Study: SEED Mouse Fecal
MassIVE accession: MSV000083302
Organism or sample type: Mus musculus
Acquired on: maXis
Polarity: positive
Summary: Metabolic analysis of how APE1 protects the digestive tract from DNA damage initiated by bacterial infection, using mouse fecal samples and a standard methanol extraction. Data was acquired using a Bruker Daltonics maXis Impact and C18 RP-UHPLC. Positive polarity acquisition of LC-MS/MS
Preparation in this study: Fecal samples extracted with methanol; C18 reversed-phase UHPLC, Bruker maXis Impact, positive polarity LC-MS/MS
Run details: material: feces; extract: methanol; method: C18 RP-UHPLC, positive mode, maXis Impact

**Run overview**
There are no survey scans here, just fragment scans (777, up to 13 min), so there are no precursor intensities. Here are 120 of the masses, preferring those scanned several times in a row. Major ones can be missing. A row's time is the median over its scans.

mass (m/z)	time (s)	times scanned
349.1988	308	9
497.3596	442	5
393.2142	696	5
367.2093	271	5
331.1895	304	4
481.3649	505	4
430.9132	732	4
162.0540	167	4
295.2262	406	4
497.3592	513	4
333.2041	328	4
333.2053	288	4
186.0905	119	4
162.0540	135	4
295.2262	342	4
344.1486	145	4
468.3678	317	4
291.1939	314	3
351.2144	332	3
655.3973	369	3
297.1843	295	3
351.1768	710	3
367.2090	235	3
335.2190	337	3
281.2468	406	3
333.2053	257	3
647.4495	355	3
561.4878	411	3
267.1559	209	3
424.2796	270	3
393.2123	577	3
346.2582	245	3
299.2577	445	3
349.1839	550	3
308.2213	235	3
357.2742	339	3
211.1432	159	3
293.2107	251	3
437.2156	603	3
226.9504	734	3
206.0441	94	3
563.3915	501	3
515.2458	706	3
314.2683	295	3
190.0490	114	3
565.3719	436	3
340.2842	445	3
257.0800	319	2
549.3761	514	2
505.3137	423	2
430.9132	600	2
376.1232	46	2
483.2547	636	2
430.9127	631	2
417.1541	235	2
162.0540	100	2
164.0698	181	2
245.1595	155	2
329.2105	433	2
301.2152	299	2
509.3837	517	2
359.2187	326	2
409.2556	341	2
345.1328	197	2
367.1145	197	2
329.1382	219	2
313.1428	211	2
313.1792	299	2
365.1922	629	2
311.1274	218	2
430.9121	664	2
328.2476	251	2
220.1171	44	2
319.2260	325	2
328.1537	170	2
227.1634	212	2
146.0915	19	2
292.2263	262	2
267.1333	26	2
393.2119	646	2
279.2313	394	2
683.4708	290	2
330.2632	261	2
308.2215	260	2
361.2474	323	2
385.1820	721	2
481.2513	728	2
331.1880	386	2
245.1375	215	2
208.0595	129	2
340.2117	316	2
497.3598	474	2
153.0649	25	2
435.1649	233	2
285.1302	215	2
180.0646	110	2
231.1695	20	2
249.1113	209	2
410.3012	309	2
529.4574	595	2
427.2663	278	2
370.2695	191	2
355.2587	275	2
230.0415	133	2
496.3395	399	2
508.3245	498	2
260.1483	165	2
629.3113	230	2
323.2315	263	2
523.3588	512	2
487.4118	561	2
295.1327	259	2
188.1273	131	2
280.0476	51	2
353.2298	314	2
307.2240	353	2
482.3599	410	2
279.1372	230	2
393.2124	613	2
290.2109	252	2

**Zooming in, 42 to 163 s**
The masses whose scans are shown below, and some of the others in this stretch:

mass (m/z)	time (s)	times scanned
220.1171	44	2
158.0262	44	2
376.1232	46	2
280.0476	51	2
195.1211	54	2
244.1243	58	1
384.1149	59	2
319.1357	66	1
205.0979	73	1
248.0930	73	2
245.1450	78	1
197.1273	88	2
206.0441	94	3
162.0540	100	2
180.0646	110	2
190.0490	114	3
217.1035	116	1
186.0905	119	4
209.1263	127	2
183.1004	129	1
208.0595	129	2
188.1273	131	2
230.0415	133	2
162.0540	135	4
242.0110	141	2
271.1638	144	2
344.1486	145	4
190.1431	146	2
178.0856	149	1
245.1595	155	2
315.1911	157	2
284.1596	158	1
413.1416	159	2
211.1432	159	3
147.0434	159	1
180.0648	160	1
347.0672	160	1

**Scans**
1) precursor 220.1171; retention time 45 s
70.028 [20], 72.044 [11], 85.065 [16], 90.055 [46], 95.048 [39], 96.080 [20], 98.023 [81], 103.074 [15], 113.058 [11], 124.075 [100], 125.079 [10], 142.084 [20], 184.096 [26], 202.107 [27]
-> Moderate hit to pantothenic acid, CC(C)(CO)C(O)C(=O)NCCC(=O)O; C9H17NO5 as [M+H]+. The formula is firmer than the structure. Belongs to Organooxygen compounds.
Assigned peaks:
70.028 C3H4NO+
72.044 C3H6NO+
85.065 C5H9O+
90.055 C3H8NO2+
95.048 C6H7O+
96.080 C6H10N+
98.023 C4H4NO2+
103.074 C5H11O2+
113.058 C6H9O2+
124.075 C7H10NO+
184.096 C9H14NO3+
202.107 C9H16NO4+

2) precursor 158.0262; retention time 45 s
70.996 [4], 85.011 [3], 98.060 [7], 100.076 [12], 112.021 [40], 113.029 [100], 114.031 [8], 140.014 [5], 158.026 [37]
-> [M+H]+ of C6H7NO2S, probably Cc1ncsc1CC(=O)O.
Assigned peaks:
98.060 C5H8NO+
112.021 C5H6NS+
158.026 C6H8NO2S+ precursor
Candidates for C6H7NO2S [M+H]+, with the chance of each:
0.74 Cc1ncsc1CC(=O)O
0.26 something else

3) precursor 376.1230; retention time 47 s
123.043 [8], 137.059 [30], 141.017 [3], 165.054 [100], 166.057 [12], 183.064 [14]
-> Likely formula C15H18O10 ([M+NH4]+, ion C15H22NO10+). Likely class: Organooxygen compounds.
Assigned peaks:
123.043 C7H7O2+
137.059 C8H9O2+
165.054 C9H9O3+
183.064 C9H11O4+
Candidates for C15H18O10 [M+NH4]+, with the chance of each:
0.08 O=C(O)CCc1cc(O)cc(OC2OC(C(=O)O)C(O)C(O)C2O)c1
0.03 O=C(CCc1cc(O)cc(O)c1)OC1OC(C(=O)O)C(O)C(O)C1O (in silico)
0.89 something else

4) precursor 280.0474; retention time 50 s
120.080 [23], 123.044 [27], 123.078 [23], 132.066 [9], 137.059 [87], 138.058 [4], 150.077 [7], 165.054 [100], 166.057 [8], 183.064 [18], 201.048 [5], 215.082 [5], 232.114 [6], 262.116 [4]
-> Tentative formulas, best first: C12H11ClN3O3+, score 0.18. Small ions: 150.077 C6H8N5+, 123.044 C7H7O2+, 120.080 C8H10N+. Possible markers: 120.080 (phenylalanine immonium).

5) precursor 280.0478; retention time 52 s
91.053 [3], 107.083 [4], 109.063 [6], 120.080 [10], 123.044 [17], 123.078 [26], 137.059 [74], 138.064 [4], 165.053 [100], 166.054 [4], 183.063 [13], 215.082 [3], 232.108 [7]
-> Tentative composition C9H14NO7S+. Some main peaks are unassigned, so the spectrum may be mixed.

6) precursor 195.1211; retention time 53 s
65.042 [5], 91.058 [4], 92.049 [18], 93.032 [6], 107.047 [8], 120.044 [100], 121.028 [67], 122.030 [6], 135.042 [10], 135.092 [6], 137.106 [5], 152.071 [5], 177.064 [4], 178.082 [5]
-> Unassigned.

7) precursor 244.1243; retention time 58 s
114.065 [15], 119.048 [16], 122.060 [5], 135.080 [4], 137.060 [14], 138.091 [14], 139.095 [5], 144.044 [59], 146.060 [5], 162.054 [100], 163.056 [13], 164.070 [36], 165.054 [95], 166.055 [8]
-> Unassigned.

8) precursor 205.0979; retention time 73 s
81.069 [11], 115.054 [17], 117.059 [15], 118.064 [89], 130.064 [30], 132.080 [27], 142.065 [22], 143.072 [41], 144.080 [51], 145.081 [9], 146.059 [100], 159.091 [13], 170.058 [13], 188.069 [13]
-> Likely formula C11H12N2O2 ([M+H]+, ion C11H13N2O2+).
Assigned peaks:
81.069 C6H9+
115.054 C9H7+
118.064 C8H8N+
130.064 C9H8N+
132.080 C9H10N+
142.065 C10H8N+
143.072 C10H9N+•
144.080 C10H10N+
146.059 C9H8NO+
159.091 C10H11N2+
170.058 C11H8NO+
188.069 C11H10NO2+
Candidates for C11H12N2O2 [M+H]+, with the chance of each:
0.22 Tryptophan, NC(Cc1c[nH]c2ccccc12)C(=O)O
0.78 something else

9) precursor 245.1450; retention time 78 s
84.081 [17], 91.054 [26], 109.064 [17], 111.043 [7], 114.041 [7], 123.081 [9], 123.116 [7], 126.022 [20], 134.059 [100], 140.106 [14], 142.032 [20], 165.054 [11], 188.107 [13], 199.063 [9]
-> No annotation.

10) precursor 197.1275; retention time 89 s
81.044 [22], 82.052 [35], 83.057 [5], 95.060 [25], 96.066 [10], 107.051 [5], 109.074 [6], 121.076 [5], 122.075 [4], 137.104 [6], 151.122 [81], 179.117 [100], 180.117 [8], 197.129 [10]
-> Likely formula C10H16N2O2 ([M+H]+, ion C10H17N2O2+).
Assigned peaks:
81.044 C4H5N2+
95.060 C5H7N2+
121.076 C7H9N2+
151.122 C9H15N2+
179.117 C10H15N2O+
197.129 C10H17N2O2+ precursor
Candidates for C10H16N2O2 [M+H]+, with the chance of each:
0.15 7-(1H-imidazol-2-yl)heptanoic acid, O=C(O)CCCCCCc1ncc[nH]1
0.08 7-(1H-imidazol-5-yl)heptanoic acid, O=C(O)CCCCCCc1cnc[nH]1
0.77 something else

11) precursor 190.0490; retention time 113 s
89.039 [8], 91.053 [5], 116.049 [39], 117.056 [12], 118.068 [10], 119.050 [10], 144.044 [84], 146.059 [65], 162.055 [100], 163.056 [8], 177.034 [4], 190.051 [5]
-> Tentatively Kynurenic acid, O=C(O)c1cc(=O)c2ccccc2[nH]1 (C10H7NO3, [M+H]+). Likely class: Quinolines and derivatives.
Assigned peaks:
116.049 C8H6N+
117.056 C8H7N+•
144.044 C9H6NO+
146.059 C9H8NO+
162.055 C9H8NO2+
190.051 C10H8NO3+ precursor
Candidates for C10H7NO3 [M+H]+, with the chance of each:
0.67 Kynurenic acid, O=C(O)c1cc(=O)c2ccccc2[nH]1
0.05 8-hydroxy-2-quinolinecarboxylic acid, O=C(O)c1ccc2cccc(O)c2n1
0.28 something else

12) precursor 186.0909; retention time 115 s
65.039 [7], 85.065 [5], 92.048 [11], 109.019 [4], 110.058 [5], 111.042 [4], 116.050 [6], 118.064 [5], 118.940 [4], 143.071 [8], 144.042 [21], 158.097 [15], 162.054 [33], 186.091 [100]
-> The ion is C12H12NO+.

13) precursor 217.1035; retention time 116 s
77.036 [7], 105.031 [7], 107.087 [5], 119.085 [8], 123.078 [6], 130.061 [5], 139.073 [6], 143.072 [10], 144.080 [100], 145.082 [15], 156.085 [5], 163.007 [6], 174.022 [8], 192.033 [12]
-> Small ions: 119.085 C9H11+.

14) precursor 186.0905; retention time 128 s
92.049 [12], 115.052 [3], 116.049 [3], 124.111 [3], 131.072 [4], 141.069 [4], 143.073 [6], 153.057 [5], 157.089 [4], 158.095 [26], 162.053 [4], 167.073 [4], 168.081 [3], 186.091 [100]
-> Likely formula C12H11NO ([M+H]+, ion C12H12NO+).
Assigned peaks:
92.049 C6H6N+
116.049 C8H6N+
131.072 C9H9N+•
141.069 C11H9+
143.073 C10H9N+•
153.057 C11H7N+•
157.089 C11H11N+•
158.095 C11H12N+
167.073 C12H9N+•
168.081 C12H10N+
186.091 C12H12NO+ precursor
Candidates for C12H11NO [M+H]+, with the chance of each:
0.28 2-[(E)-prop-1-enyl]quinolin-8-ol, CC=Cc1ccc2cccc(O)c2n1
0.12 Pirfenidone, Cc1ccc(=O)n(-c2ccccc2)c1
0.07 2-[(E)-prop-1-enyl]-1H-quinolin-4-one, CC=Cc1cc(=O)c2ccccc2[nH]1
0.53 something else

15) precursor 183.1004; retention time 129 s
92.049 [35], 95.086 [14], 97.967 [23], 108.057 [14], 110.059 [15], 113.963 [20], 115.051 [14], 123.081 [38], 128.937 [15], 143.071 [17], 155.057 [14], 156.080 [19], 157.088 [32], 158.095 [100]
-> Tentative composition C10H15O3+. The call may need more than this one scan.

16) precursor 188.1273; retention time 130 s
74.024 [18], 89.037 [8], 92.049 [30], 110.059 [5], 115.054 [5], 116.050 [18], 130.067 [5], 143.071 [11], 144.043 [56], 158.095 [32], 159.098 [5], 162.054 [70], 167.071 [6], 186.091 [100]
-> Tentative composition C9H18NO3+. The call may need more than this one scan. Some main peaks are unassigned, so the spectrum may be mixed.

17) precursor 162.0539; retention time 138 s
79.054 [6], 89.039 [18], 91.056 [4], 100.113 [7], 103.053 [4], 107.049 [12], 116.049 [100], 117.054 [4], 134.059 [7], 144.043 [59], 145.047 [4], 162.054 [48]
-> Likely formula C9H7NO2 ([M+H]+, ion C9H8NO2+). This scan alone may not settle the call.
Assigned peaks:
79.054 C6H7+
89.039 C7H5+
107.049 C7H7O+
116.049 C8H6N+
134.059 C8H8NO+
144.043 C9H6NO+
162.054 C9H8NO2+ precursor

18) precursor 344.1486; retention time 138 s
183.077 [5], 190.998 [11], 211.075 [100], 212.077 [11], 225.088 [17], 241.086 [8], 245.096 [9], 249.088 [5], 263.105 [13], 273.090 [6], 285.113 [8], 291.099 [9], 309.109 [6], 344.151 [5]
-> Tentative composition C19H22NO5+.
Assigned peaks:
211.075 C14H11O2+
263.105 C18H15O2+
273.090 C19H13O2+
291.099 C19H15O3+
309.109 C19H17O4+
344.151 C19H22NO5+ precursor

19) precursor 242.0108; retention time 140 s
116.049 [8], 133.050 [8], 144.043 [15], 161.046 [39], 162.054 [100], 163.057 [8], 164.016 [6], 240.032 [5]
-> Likely formula C9H7NO5S ([M+H]+, ion C9H8NO5S+).
Assigned peaks:
116.049 C8H6N+
144.043 C9H6NO+
161.046 C9H7NO2+•
162.054 C9H8NO2+
164.016 C8H6NOS+
Candidates for C9H7NO5S [M+H]+, with the chance of each:
0.24 (2-oxo-1H-quinolin-8-yl) hydrogen sulfate, O=c1ccc2cccc(OS(=O)(=O)O)c2[nH]1
0.10 (8-hydroxyquinolin-5-yl) hydrogen sulfate, O=S(=O)(O)Oc1ccc(O)c2ncccc12
0.03 2,8-Quinolinediol 2-sulfate, O=S(=O)(O)Oc1ccc2cccc(O)c2n1
0.63 something else

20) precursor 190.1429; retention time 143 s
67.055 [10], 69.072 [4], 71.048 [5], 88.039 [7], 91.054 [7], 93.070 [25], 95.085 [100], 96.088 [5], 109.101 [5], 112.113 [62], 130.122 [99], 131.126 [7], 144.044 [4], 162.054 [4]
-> The ion is C9H20NO3+. This scan alone may not settle the call.
Assigned peaks:
67.055 C5H7+
71.048 C4H7O+
88.039 C3H6NO2+
91.054 C7H7+
93.070 C7H9+
95.085 C7H11+
109.101 C8H13+
130.122 C7H16NO+

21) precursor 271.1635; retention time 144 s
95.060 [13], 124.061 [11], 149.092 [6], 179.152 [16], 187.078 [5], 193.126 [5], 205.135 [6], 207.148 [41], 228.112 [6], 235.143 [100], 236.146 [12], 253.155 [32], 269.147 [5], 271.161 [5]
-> Losses from the precursor: 2 H2O to 235.143. Small ions: 149.092 C5H13N2O3+, 95.060 C5H7N2+.

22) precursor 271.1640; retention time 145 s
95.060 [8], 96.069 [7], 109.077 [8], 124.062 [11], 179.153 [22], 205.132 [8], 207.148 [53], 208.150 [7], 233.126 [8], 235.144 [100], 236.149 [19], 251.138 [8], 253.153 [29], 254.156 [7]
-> Losses from the precursor: H2O to 253.153, CH2O2 + H2O to 207.148. Small ions: 95.060 C5H7N2+.

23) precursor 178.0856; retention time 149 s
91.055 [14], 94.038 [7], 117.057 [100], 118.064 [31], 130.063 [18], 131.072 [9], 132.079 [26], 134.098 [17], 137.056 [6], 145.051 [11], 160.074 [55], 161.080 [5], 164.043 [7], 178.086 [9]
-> Likely formula C10H11NO2 ([M+H]+, ion C10H12NO2+).
Assigned peaks:
117.057 C8H7N+•
118.064 C8H8N+
132.079 C9H10N+
145.051 C9H7NO+•
160.074 C10H10NO+
178.086 C10H12NO2+ precursor
Candidates for C10H11NO2 [M+H]+, with the chance of each:
0.33 3-[2-(methylamino)phenyl]prop-2-enoic acid, CNc1ccccc1C=CC(=O)O
0.67 something else

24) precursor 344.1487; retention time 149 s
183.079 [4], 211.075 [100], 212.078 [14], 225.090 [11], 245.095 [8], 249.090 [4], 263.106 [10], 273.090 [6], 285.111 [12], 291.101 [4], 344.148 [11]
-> Tentative composition C19H22NO5+.
Assigned peaks:
211.075 C14H11O2+
225.090 C15H13O2+
245.095 C18H13O+
249.090 C17H13O2+
263.106 C18H15O2+
273.090 C19H13O2+
285.111 C17H17O4+
291.101 C19H15O3+
344.148 C19H22NO5+ precursor

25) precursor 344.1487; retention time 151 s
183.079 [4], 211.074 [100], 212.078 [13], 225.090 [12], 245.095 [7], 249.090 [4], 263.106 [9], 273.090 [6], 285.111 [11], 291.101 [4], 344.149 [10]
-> Tentative composition C19H22NO5+.
Assigned peaks:
211.074 C14H11O2+
225.090 C15H13O2+
245.095 C18H13O+
249.090 C17H13O2+
263.106 C18H15O2+
273.090 C19H13O2+
285.111 C17H17O4+
344.149 C19H22NO5+ precursor

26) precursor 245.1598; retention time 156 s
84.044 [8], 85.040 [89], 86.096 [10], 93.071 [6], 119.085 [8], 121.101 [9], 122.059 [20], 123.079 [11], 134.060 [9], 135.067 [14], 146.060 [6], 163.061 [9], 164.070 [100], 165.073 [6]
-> Tentative composition C10H21N4O3+. The call may need more than this one scan.
Assigned peaks:
84.044 C4H6NO+
85.040 C3H5N2O+
86.096 C5H12N+
122.059 C7H8NO+
123.079 C8H11O+
134.060 C8H8NO+
135.067 C8H9NO+•

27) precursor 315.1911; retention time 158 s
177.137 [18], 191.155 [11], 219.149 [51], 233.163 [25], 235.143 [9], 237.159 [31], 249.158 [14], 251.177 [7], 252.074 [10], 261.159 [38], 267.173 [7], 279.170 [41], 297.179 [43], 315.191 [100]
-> Likely formula C15H26N2O5 ([M+H]+, ion C15H27N2O5+).
Assigned peaks:
177.137 C11H17N2+
219.149 C13H19N2O+
233.163 C14H21N2O+
235.143 C13H19N2O2+
237.159 C13H21N2O2+
249.158 C14H21N2O2+
261.159 C15H21N2O2+
279.170 C15H23N2O3+
297.179 C15H25N2O4+
315.191 C15H27N2O5+ precursor

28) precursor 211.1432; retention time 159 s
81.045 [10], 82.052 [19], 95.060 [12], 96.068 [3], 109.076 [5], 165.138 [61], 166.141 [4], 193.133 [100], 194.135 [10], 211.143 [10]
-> Likely formula C11H18N2O2 ([M+H]+, ion C11H19N2O2+). Likely class: Fatty Acyls.
Assigned peaks:
81.045 C4H5N2+
95.060 C5H7N2+
109.076 C6H9N2+
165.138 C10H17N2+
193.133 C11H17N2O+
211.143 C11H19N2O2+ precursor
Candidates for C11H18N2O2 [M+H]+, with the chance of each:
0.44 8-(1H-imidazol-5-yl)octanoic acid, O=C(O)CCCCCCCc1cnc[nH]1
0.56 something else

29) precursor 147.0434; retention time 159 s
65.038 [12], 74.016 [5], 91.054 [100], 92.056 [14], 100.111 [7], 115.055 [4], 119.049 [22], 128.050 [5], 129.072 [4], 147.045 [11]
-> The ion is C9H7O2+.
Assigned peaks:
65.038 C5H5+
91.054 C7H7+
119.049 C8H7O+

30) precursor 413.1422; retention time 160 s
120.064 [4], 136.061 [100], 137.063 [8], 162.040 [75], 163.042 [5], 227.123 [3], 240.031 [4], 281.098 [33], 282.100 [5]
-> N6-Threonylcarbamoyladenosine, C15H20N6O8, [M+H]+, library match (level 2). SMILES CC(O)C(NC(=O)Nc1ncnc2c1ncn2C1OC(CO)C(O)C1O)C(=O)O. (Nucleosides, nucleotides, and analogues > Purine nucleosides).
Assigned peaks:
136.061 C5H6N5+ protonated adenine
162.040 C6H4N5O+
281.098 C10H13N6O4+ (*n1cnc2c(NC(=O)NC(C(=O)O)C(C)O)ncnc21)

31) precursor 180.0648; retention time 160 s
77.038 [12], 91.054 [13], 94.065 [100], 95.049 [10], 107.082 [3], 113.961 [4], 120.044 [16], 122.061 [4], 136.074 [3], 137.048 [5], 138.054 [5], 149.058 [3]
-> Tentatively 4-Acetamidobenzoic acid, CC(=O)Nc1ccc(C(=O)O)cc1 (C9H9NO3, [M+H]+).
Assigned peaks:
77.038 C6H5+
91.054 C7H7+
94.065 C6H8N+
95.049 C6H7O+
120.044 C7H6NO+
138.054 C7H8NO2+
Candidates for C9H9NO3 [M+H]+, with the chance of each:
0.69 4-Acetamidobenzoic acid, CC(=O)Nc1ccc(C(=O)O)cc1
0.31 something else

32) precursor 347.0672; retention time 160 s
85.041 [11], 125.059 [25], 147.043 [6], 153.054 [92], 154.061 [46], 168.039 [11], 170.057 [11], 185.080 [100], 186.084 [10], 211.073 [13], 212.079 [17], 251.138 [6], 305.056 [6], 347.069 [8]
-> Small ions: 153.054 C8H9O3+.

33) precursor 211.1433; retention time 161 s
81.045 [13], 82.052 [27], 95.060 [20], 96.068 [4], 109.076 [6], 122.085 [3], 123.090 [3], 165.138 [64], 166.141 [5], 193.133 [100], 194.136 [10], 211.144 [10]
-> Likely formula C11H18N2O2 ([M+H]+, ion C11H19N2O2+). Likely class: Fatty Acyls.
Assigned peaks:
81.045 C4H5N2+
95.060 C5H7N2+
109.076 C6H9N2+
165.138 C10H17N2+
193.133 C11H17N2O+
211.144 C11H19N2O2+ precursor
Candidates for C11H18N2O2 [M+H]+, with the chance of each:
0.44 8-(1H-imidazol-5-yl)octanoic acid, O=C(O)CCCCCCCc1cnc[nH]1
0.56 something else

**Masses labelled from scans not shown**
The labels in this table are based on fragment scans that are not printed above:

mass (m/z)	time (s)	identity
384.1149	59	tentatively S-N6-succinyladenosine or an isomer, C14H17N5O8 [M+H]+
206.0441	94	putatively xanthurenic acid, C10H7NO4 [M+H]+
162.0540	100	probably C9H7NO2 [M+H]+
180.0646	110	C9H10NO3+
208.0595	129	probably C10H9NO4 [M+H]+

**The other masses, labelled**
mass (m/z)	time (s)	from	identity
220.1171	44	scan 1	tentatively pantothenic acid or an isomer, C9H17NO5 [M+H]+
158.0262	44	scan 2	likely Cc1ncsc1CC(=O)O, C6H7NO2S [M+H]+
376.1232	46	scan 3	probably C15H18O10 [M+NH4]+
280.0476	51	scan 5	tentatively C9H14NO7S+ (the spectrum may be mixed)
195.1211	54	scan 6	unknown
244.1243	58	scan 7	unknown
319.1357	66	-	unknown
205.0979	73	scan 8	probably C11H12N2O2 [M+H]+
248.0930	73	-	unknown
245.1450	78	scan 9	unknown
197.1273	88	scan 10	probably C10H16N2O2 [M+H]+
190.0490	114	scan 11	tentatively Kynurenic acid, C10H7NO3 [M+H]+
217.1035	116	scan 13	unknown
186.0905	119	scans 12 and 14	probably C12H11NO [M+H]+
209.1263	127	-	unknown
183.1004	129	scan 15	tentatively C10H15O3+
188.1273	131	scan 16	tentatively C9H18NO3+ (the spectrum may be mixed)
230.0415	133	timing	probably [M+Na]+ of the molecule that gives 208.0595 (C10H9NO4)
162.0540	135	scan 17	probably C9H7NO2 [M+H]+
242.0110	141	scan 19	probably C9H7NO5S [M+H]+
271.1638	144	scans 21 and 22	unknown
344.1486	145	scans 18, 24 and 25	tentatively C19H22NO5+
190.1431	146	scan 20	probably C9H20NO3+
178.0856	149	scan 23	probably C10H11NO2 [M+H]+
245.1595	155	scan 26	tentatively C10H21N4O3+
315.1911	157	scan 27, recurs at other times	probably C15H26N2O5 [M+H]+ (perhaps background, or a peak's tail)
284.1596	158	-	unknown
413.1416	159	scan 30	putatively N6-Threonylcarbamoyladenosine, C15H20N6O8 [M+H]+
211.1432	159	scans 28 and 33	probably C11H18N2O2 [M+H]+
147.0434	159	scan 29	C9H7O2+
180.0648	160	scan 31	tentatively 4-Acetamidobenzoic acid, C9H9NO3 [M+H]+
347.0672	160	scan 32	unknown

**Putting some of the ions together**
- At 129 s, 2 masses probably come from one molecule, C10H9NO4: 208.0595 [M+H]+ and 230.0415 [M+Na]+.